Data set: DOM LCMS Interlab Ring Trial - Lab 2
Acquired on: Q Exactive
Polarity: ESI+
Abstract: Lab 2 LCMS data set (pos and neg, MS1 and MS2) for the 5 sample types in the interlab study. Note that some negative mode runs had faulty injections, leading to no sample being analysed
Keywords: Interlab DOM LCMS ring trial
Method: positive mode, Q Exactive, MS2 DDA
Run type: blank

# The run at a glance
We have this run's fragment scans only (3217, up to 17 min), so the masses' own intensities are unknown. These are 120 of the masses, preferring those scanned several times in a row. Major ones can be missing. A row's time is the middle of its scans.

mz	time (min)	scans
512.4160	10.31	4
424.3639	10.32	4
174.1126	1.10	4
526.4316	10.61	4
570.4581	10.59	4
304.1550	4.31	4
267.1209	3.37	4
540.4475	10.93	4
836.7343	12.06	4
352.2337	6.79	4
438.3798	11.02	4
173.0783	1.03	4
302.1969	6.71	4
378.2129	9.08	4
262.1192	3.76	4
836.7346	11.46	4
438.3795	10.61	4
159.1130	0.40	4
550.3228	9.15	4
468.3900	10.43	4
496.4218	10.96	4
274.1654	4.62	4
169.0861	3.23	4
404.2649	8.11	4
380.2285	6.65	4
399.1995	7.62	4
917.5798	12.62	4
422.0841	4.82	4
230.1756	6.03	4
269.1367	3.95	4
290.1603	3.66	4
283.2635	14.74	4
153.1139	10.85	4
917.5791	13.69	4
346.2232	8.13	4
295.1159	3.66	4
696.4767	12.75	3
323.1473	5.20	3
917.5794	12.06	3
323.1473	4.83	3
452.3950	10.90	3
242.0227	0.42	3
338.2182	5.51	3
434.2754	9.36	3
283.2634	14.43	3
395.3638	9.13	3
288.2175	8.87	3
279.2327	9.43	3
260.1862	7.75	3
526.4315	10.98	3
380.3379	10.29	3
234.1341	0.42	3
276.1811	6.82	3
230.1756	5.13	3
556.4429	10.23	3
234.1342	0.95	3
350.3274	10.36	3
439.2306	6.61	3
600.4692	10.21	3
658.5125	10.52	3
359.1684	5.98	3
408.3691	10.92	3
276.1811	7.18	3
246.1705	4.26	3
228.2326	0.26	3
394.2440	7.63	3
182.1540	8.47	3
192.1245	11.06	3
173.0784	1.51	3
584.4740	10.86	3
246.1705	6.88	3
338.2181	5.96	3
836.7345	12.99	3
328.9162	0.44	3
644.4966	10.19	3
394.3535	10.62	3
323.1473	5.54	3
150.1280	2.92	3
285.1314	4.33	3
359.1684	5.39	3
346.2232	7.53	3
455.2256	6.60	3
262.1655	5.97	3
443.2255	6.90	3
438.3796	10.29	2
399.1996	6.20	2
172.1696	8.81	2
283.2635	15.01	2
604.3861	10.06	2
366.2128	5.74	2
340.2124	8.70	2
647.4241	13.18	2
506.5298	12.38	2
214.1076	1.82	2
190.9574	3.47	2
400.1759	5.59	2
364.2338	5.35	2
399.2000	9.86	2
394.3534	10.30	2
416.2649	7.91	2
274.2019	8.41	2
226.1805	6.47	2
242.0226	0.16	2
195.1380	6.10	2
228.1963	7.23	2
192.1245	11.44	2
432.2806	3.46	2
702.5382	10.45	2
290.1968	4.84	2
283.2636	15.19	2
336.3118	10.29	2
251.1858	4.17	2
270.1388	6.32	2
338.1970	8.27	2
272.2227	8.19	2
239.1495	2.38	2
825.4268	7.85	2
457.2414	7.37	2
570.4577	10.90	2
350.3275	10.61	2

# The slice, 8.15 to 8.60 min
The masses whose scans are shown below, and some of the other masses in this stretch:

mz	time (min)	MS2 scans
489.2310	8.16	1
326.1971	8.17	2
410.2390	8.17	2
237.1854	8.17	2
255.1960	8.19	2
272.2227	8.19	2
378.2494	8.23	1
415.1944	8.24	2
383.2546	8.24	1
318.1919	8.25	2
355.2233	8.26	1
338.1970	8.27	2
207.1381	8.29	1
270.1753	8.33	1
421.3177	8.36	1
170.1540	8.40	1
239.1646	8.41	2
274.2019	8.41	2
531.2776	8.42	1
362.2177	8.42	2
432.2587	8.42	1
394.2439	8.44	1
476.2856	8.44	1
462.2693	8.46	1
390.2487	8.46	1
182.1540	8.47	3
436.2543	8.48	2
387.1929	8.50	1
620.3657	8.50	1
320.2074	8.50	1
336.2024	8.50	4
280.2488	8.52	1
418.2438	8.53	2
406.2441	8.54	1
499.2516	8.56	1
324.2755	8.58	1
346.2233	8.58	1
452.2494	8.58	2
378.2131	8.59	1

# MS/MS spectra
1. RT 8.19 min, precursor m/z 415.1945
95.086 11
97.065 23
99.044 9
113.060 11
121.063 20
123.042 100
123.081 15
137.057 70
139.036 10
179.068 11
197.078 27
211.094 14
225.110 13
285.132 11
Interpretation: Ion C18H32NaO9+, likely [M+Na]+ of C18H32O9; structure open. Another ion of the same compound would help confirm this.
Peaks: 95.086: C7H11+; 97.065: C6H9O+; 99.044: C5H7O2+; 113.060: C6H9O2+; 121.063: C6H10NaO+; 123.042: C5H8NaO2+; 137.057: C6H10NaO2+; 139.036: C5H8NaO3+; 179.068: C8H12NaO3+; 197.078: C8H14NaO4+; 211.094: C9H16NaO4+; 225.110: C10H18NaO4+; 285.132: C12H22NaO6+

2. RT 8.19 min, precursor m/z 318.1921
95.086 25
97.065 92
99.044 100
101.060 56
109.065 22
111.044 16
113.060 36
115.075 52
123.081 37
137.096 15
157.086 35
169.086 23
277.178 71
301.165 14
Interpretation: Ion C15H28NO6+, likely [M+NH4]+ of C15H24O6; structure open.
Peaks: 95.086: C7H11+; 97.065: C6H9O+; 99.044: C5H7O2+; 101.060: C5H9O2+; 109.065: C7H9O+; 111.044: C6H7O2+; 113.060: C6H9O2+; 115.075: C6H11O2+; 157.086: C8H13O3+; 169.086: C9H13O3+; 301.165: C15H25O6+ loss of NH3

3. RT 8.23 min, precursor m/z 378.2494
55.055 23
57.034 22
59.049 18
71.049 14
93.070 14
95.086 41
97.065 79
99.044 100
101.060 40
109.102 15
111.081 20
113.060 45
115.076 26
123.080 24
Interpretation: Ion C18H36NO7+, likely [M+NH4]+ of C18H32O7; structure open.
Peaks: 55.055: C4H7+; 57.034: C3H5O+; 59.049: C3H7O+; 71.049: C4H7O+; 93.070: C7H9+; 95.086: C7H11+; 97.065: C6H9O+; 99.044: C5H7O2+; 101.060: C5H9O2+; 109.102: C8H13+; 111.081: C7H11O+; 113.060: C6H9O2+; 115.076: C6H11O2+

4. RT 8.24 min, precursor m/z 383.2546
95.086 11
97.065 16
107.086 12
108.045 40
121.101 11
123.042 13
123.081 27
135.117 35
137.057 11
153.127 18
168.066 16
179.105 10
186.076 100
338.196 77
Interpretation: Best ion formula, uncertain: C20H35N2O5+.
Peaks: 95.086: C7H11+; 97.065: C6H9O+; 107.086: C8H11+; 108.045: C6H6NO+; 135.117: C10H15+; 153.127: C10H17O+; 168.066: C8H10NO3+; 186.076: C8H12NO4+; 338.196: C18H28NO5+ loss of C2H7N

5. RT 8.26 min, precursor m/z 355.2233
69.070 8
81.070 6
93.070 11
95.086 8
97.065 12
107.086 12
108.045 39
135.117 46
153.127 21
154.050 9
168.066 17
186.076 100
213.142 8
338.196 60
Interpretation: Composition C18H31N2O5+; not identified further.
Peaks: 69.070: C5H9+; 81.070: C6H9+; 93.070: C7H9+; 95.086: C7H11+; 97.065: C6H9O+; 107.086: C8H11+; 108.045: C6H6NO+; 135.117: C10H15+; 153.127: C10H17O+; 154.050: C7H8NO3+; 168.066: C8H10NO3+; 186.076: C8H12NO4+; 338.196: C18H28NO5+ loss of NH3

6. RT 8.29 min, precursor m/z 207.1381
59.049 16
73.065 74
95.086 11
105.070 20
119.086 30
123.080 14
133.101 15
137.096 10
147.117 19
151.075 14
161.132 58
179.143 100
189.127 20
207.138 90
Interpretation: Composition C13H19O2+; not identified further.
Peaks: 59.049: C3H7O+; 73.065: C4H9O+; 95.086: C7H11+; 105.070: C8H9+; 119.086: C9H11+ loss of C4H8O2; 133.101: C10H13+ loss of C3H6O2; 147.117: C11H15+ loss of C2H4O2; 151.075: C9H11O2+ loss of C4H8; 161.132: C12H17+ loss of CH2O2; 179.143: C12H19O+ loss of CO; 189.127: C13H17O+ loss of H2O; 207.138: C13H19O2+ (precursor)

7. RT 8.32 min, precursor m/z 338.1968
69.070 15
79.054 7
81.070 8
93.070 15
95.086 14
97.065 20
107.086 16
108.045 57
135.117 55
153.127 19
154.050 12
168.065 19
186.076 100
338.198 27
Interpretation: Level 3: related to the [M+H]+ ion of a known compound, COC(=O)C(OC(=O)CCCCCCCCCO)c1ccccc1, with +N -CH (+0.9952 Da). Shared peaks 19, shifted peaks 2. Likely C18H27NO5, observed as [M+H]+. The link is tentative.
Peaks: 69.070: C5H9+; 79.054: C6H7+; 81.070: C6H9+; 93.070: C7H9+; 95.086: C7H11+; 97.065: C6H9O+; 107.086: C8H11+; 108.045: C6H6NO+; 135.117: C10H15+; 153.127: C10H17O+; 168.065: C8H10NO3+; 338.198: C18H28NO5+ (precursor)

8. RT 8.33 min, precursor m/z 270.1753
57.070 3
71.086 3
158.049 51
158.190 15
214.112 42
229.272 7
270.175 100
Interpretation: Ion C12H24N5S+, likely [M+H]+ of C12H23N5S; structure open. Likely class: Triazines.
Peaks: 57.070: C4H9+; 71.086: C5H11+; 214.112: C8H16N5S+ loss of C4H8; 270.175: C12H24N5S+ (precursor)
Candidates for C12H23N5S [M+H]+, with the chance of each: CSc1nc(NC(C)(C)C)nc(NC(C)(C)C)n1, p=0.45; not listed, p=0.55

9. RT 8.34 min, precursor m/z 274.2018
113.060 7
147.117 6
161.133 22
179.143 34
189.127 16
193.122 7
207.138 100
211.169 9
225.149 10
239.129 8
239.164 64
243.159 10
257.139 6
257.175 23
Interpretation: Composition C14H28NO4+; not identified further.
Peaks: 113.060: C6H9O2+; 147.117: C11H15+; 161.133: C12H17+; 179.143: C12H19O+; 189.127: C13H17O+; 193.122: C12H17O2+; 207.138: C13H19O2+; 211.169: C13H23O2+ loss of CH5NO2; 225.149: C13H21O3+; 239.164: C14H23O3+ loss of H2O + NH3; 243.159: C13H23O4+ loss of CH5N; 257.175: C14H25O4+ loss of NH3

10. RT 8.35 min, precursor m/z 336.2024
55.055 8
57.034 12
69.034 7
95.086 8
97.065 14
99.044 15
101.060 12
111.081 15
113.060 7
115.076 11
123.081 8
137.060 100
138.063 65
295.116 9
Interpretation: Ion C15H30NO7+, likely [M+NH4]+ of C15H26O7; structure open. This scan alone may not settle the call.
Peaks: 55.055: C4H7+; 57.034: C3H5O+; 69.034: C4H5O+; 95.086: C7H11+; 97.065: C6H9O+; 99.044: C5H7O2+; 101.060: C5H9O2+; 111.081: C7H11O+; 113.060: C6H9O2+; 115.076: C6H11O2+; 137.060: C8H9O2+

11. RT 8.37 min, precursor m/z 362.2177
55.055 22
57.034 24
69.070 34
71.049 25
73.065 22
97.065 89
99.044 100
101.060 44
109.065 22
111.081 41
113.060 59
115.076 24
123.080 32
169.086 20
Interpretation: Ion C17H32NO7+, likely [M+NH4]+ of C17H28O7; structure open.
Peaks: 55.055: C4H7+; 57.034: C3H5O+; 69.070: C5H9+; 71.049: C4H7O+; 73.065: C4H9O+; 97.065: C6H9O+; 99.044: C5H7O2+; 101.060: C5H9O2+; 109.065: C7H9O+; 111.081: C7H11O+; 113.060: C6H9O2+; 115.076: C6H11O2+; 169.086: C9H13O3+

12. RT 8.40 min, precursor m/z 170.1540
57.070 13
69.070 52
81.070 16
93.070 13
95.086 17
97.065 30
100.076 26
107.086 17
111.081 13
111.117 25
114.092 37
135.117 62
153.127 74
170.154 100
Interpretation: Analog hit: 10-Hydroxydecanoic acid | O=C(O)CCCCCCCCCO | [M+H-H2O]+ | delta -0.9840 | +HN -O. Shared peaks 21, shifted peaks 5. Ion formula C10H20NO+. Probably O replaced by NH (such as acid to amide); the site is not known. The link is tentative.
Peaks: 57.070: C4H9+; 69.070: C5H9+; 81.070: C6H9+ loss of C4H11NO; 93.070: C7H9+; 95.086: C7H11+ loss of C3H9NO; 97.065: C6H9O+ loss of C4H11N; 100.076: C5H10NO+ loss of C5H10; 107.086: C8H11+; 111.081: C7H11O+ loss of C3H9N; 111.117: C8H15+ loss of C2H5NO; 114.092: C6H12NO+ loss of C4H8; 135.117: C10H15+ loss of H2O + NH3; 153.127: C10H17O+ loss of NH3; 170.154: C10H20NO+ (precursor)

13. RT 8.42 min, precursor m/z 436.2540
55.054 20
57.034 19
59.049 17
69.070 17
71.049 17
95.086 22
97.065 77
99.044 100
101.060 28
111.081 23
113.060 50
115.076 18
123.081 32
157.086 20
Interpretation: Ion C20H38NO9+, likely [M+NH4]+ of C20H34O9; structure open.
Peaks: 55.054: C4H7+; 57.034: C3H5O+; 59.049: C3H7O+; 69.070: C5H9+; 71.049: C4H7O+; 95.086: C7H11+; 97.065: C6H9O+; 99.044: C5H7O2+; 101.060: C5H9O2+; 111.081: C7H11O+; 113.060: C6H9O2+; 115.076: C6H11O2+; 157.086: C8H13O3+

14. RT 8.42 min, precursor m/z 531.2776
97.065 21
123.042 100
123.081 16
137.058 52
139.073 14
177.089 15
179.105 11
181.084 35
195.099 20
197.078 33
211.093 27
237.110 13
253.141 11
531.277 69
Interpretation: Small ions: 97.065 C6H9O+. Tentative formulas, best first: C24H44NaO11+, score 0.18. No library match.

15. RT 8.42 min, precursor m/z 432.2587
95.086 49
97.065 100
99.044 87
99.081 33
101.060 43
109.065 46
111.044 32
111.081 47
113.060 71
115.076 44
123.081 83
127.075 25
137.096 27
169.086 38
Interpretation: Ion C21H38NO8+, likely [M+NH4]+ of C21H34O8; structure open.
Peaks: 95.086: C7H11+; 97.065: C6H9O+; 99.044: C5H7O2+; 99.081: C6H11O+; 101.060: C5H9O2+; 109.065: C7H9O+; 111.044: C6H7O2+; 111.081: C7H11O+; 113.060: C6H9O2+; 115.076: C6H11O2+; 127.075: C7H11O2+; 169.086: C9H13O3+

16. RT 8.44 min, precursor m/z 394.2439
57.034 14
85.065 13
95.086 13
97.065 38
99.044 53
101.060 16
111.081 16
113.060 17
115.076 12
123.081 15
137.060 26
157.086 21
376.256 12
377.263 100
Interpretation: Best ion formula, uncertain: C18H36NO8+. Another ion of the same compound would help confirm this.
Peaks: 57.034: C3H5O+; 85.065: C5H9O+; 95.086: C7H11+; 97.065: C6H9O+; 99.044: C5H7O2+; 101.060: C5H9O2+; 111.081: C7H11O+; 113.060: C6H9O2+; 115.076: C6H11O2+; 137.060: C8H9O2+; 157.086: C8H13O3+

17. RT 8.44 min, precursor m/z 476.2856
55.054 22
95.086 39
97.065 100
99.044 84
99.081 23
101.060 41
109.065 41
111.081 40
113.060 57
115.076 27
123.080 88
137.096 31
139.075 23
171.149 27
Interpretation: Best ion formula, uncertain: C23H42NO9+.
Peaks: 55.054: C4H7+; 95.086: C7H11+; 97.065: C6H9O+; 99.044: C5H7O2+; 99.081: C6H11O+; 101.060: C5H9O2+; 109.065: C7H9O+; 111.081: C7H11O+; 113.060: C6H9O2+; 115.076: C6H11O2+; 139.075: C8H11O2+

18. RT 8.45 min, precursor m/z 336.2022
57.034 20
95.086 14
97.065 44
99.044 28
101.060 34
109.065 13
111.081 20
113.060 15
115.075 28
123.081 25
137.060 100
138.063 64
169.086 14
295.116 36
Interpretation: Ion C15H30NO7+, likely [M+NH4]+ of C15H26O7; structure open. This scan alone may not settle the call.
Peaks: 57.034: C3H5O+; 95.086: C7H11+; 97.065: C6H9O+; 99.044: C5H7O2+; 101.060: C5H9O2+; 109.065: C7H9O+; 111.081: C7H11O+; 113.060: C6H9O2+; 115.075: C6H11O2+; 137.060: C8H9O2+; 169.086: C9H13O3+

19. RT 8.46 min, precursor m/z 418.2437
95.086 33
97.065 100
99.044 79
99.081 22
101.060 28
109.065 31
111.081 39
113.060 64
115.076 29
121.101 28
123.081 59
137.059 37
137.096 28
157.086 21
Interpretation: Best ion formula, uncertain: C20H36NO8+.
Peaks: 95.086: C7H11+; 97.065: C6H9O+; 99.044: C5H7O2+; 99.081: C6H11O+; 101.060: C5H9O2+; 109.065: C7H9O+; 111.081: C7H11O+; 113.060: C6H9O2+; 115.076: C6H11O2+; 137.059: C8H9O2+; 157.086: C8H13O3+

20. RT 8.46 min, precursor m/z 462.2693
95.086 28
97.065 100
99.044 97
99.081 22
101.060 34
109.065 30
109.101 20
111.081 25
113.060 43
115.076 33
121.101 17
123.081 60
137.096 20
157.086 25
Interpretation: Small ions: 115.076 C6H11O2+, 113.060 C6H9O2+, 111.081 C7H11O+, 109.101 C8H13+, 109.065 C7H9O+, 101.060 C5H9O2+, 99.081 C6H11O+, 99.044 C5H7O2+, 97.065 C6H9O+, 95.086 C7H11+. Tentative formulas, best first: C22H40NO9+, score 0.42. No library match. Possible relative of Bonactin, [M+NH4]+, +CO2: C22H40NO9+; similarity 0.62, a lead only.

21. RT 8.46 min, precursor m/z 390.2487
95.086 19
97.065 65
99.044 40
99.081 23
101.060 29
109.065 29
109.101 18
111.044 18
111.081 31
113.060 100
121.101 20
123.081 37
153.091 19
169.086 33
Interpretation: Ion C19H36NO7+, likely [M+NH4]+ of C19H32O7; structure open.
Peaks: 95.086: C7H11+; 97.065: C6H9O+; 99.044: C5H7O2+; 99.081: C6H11O+; 101.060: C5H9O2+; 109.065: C7H9O+; 109.101: C8H13+; 111.044: C6H7O2+; 111.081: C7H11O+; 113.060: C6H9O2+; 153.091: C9H13O2+; 169.086: C9H13O3+

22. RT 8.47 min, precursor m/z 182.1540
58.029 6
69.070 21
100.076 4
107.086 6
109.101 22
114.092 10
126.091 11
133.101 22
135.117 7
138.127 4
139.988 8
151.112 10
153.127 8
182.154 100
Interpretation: Composition C11H20NO+; not identified further.
Peaks: 58.029: C2H4NO+; 69.070: C5H9+; 100.076: C5H10NO+ loss of C6H10; 107.086: C8H11+ loss of C3H9NO; 109.101: C8H13+ loss of C3H7NO; 114.092: C6H12NO+ loss of C5H8; 126.091: C7H12NO+ loss of C4H8; 133.101: C10H13+; 135.117: C10H15+ loss of CH5NO; 138.127: C9H16N+ loss of C2H4O; 151.112: C10H15O+ loss of CH5N; 153.127: C10H17O+ loss of CH3N; 182.154: C11H20NO+ (precursor)

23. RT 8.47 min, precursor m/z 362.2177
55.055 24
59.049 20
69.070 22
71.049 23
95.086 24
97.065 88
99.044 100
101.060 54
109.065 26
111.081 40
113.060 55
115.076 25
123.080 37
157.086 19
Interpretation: Ion C17H32NO7+, likely [M+NH4]+ of C17H28O7; structure open.
Peaks: 55.055: C4H7+; 59.049: C3H7O+; 69.070: C5H9+; 71.049: C4H7O+; 95.086: C7H11+; 97.065: C6H9O+; 99.044: C5H7O2+; 101.060: C5H9O2+; 109.065: C7H9O+; 111.081: C7H11O+; 113.060: C6H9O2+; 115.076: C6H11O2+; 157.086: C8H13O3+

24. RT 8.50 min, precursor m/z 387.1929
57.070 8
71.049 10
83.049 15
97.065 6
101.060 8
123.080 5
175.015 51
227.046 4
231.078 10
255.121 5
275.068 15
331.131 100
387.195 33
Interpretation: Best ion formula, uncertain: C21H27N2O5+.

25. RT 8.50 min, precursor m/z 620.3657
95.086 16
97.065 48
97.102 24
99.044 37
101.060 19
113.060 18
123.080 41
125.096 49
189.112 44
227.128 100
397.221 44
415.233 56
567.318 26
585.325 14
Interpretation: Best ion formula, uncertain: C30H54NO12+.
Peaks: 95.086: C7H11+; 97.065: C6H9O+; 97.102: C7H13+; 99.044: C5H7O2+; 101.060: C5H9O2+; 113.060: C6H9O2+; 125.096: C8H13O+; 189.112: C9H17O4+; 227.128: C12H19O4+; 397.221: C21H33O7+; 415.233: C21H35O8+; 567.318: C30H47O10+ loss of 2 H2O + NH3; 585.325: C30H49O11+ loss of H2O + NH3

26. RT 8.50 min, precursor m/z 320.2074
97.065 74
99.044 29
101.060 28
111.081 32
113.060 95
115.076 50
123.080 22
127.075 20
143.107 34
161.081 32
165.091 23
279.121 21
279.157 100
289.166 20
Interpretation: Ion C15H30NO6+, likely [M+NH4]+ of C15H26O6; structure open. This scan alone may not settle the call.
Peaks: 97.065: C6H9O+; 99.044: C5H7O2+; 101.060: C5H9O2+; 111.081: C7H11O+; 113.060: C6H9O2+; 115.076: C6H11O2+; 127.075: C7H11O2+; 143.107: C8H15O2+; 161.081: C7H13O4+; 165.091: C10H13O2+; 289.166: C14H25O6+ loss of CH5N

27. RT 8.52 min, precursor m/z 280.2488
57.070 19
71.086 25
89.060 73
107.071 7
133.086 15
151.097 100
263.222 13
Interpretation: [M+NH4]+ of C14H30O4; best candidate, uncertain: 2-[2-(2-octoxyethoxy)ethoxy]ethanol, CCCCCCCCOCCOCCOCCO.
Peaks: 57.070: C4H9+; 71.086: C5H11+; 107.071: C4H11O3+; 151.097: C6H15O4+; 263.222: C14H31O4+ loss of NH3
Candidates for C14H30O4 [M+NH4]+, with the chance of each: 2-[2-(2-octoxyethoxy)ethoxy]ethanol, CCCCCCCCOCCOCCOCCO, p=0.58; 2-[2-[2-(2-ethylhexoxy)ethoxy]ethoxy]ethanol, CCCCC(CC)COCCOCCOCCO, p=0.03; not listed, p=0.39

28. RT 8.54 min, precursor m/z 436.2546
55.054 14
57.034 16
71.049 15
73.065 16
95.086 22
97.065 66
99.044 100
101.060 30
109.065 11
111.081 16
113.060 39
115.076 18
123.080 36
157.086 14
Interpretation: Ion C20H38NO9+, likely [M+NH4]+ of C20H34O9; structure open.
Peaks: 55.054: C4H7+; 57.034: C3H5O+; 71.049: C4H7O+; 73.065: C4H9O+; 95.086: C7H11+; 97.065: C6H9O+; 99.044: C5H7O2+; 101.060: C5H9O2+; 109.065: C7H9O+; 111.081: C7H11O+; 113.060: C6H9O2+; 115.076: C6H11O2+; 157.086: C8H13O3+

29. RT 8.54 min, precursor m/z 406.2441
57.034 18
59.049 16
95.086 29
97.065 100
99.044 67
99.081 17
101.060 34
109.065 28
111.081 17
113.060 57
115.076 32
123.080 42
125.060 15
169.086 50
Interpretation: Ion C19H36NO8+, likely [M+NH4]+ of C19H32O8; structure open.
Peaks: 57.034: C3H5O+; 59.049: C3H7O+; 95.086: C7H11+; 97.065: C6H9O+; 99.044: C5H7O2+; 99.081: C6H11O+; 101.060: C5H9O2+; 109.065: C7H9O+; 111.081: C7H11O+; 113.060: C6H9O2+; 115.076: C6H11O2+; 125.060: C7H9O2+; 169.086: C9H13O3+

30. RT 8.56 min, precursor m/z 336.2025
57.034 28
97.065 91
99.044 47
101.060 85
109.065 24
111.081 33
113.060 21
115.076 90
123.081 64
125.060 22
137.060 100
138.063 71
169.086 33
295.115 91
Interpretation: Ion C15H30NO7+, likely [M+NH4]+ of C15H26O7; structure open.
Peaks: 57.034: C3H5O+; 97.065: C6H9O+; 99.044: C5H7O2+; 101.060: C5H9O2+; 109.065: C7H9O+; 111.081: C7H11O+; 113.060: C6H9O2+; 115.076: C6H11O2+; 125.060: C7H9O2+; 137.060: C8H9O2+; 169.086: C9H13O3+

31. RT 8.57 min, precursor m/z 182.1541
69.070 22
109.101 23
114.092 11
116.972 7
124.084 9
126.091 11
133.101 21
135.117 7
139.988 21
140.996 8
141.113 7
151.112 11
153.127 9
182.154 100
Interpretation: Ion C11H20NO+, likely [M+H]+ of C11H19NO; structure open.
Peaks: 69.070: C5H9+; 109.101: C8H13+ loss of C3H7NO; 114.092: C6H12NO+ loss of C5H8; 126.091: C7H12NO+ loss of C4H8; 133.101: C10H13+; 135.117: C10H15+ loss of CH5NO; 151.112: C10H15O+ loss of CH5N; 153.127: C10H17O+ loss of CH3N; 182.154: C11H20NO+ (precursor)

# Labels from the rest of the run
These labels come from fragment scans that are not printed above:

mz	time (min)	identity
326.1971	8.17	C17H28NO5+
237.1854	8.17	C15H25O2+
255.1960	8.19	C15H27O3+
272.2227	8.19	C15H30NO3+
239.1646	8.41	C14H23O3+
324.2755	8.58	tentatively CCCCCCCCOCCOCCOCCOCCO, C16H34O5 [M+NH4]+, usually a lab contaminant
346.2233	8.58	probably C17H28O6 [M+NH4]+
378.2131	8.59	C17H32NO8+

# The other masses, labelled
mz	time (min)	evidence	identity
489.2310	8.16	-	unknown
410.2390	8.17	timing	probably [M+NH4]+ of the molecule that gives 415.1944 (C18H32O9)
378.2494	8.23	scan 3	probably C18H32O7 [M+NH4]+
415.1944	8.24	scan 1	probably C18H32O9 [M+Na]+
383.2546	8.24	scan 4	tentatively C20H35N2O5+
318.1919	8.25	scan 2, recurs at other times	probably C15H24O6 [M+NH4]+ (perhaps background, or a peak's tail)
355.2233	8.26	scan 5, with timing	probably [M+NH4]+ of the molecule that gives 338.1970 (C18H27NO5)
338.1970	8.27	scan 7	probably C18H27NO5 [M+H]+
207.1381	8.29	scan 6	C13H19O2+
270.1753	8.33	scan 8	probably C12H23N5S [M+H]+
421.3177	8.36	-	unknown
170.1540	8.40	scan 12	C10H20NO+
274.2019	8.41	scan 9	C14H28NO4+
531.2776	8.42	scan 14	unknown
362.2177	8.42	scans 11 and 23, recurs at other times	probably C17H28O7 [M+NH4]+ (perhaps background, or a peak's tail)
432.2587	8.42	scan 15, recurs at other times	probably C21H34O8 [M+NH4]+ (perhaps background, or a peak's tail)
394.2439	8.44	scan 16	tentatively C18H36NO8+
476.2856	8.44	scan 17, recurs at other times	tentatively C23H42NO9+ (perhaps background, or a peak's tail)
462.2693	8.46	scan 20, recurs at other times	unknown (perhaps background, or a peak's tail)
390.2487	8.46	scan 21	probably C19H32O7 [M+NH4]+
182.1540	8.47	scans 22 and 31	probably C11H19NO [M+H]+
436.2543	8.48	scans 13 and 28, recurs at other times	probably C20H34O9 [M+NH4]+ (perhaps background, or a peak's tail)
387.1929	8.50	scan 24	tentatively C21H27N2O5+
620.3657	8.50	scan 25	tentatively C30H54NO12+
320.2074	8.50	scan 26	probably C15H26O6 [M+NH4]+
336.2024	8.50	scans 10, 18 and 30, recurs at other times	probably C15H26O7 [M+NH4]+ (perhaps background, or a peak's tail)
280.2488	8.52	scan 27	tentatively 2-[2-(2-octoxyethoxy)ethoxy]ethanol, C14H30O4 [M+NH4]+, usually a lab contaminant
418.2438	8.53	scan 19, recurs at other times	tentatively C20H36NO8+ (perhaps background, or a peak's tail)
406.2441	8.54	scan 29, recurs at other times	probably C19H32O8 [M+NH4]+ (perhaps background, or a peak's tail)
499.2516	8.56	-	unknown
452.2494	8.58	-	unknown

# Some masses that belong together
- At 8.24 min, 2 masses probably come from one molecule, C18H32O9: 415.1944 [M+Na]+ and 410.2390 [M+NH4]+.
- At 8.27 min, 2 masses probably come from one molecule, C18H27NO5: 338.1970 [M+H]+ and 355.2233 [M+NH4]+.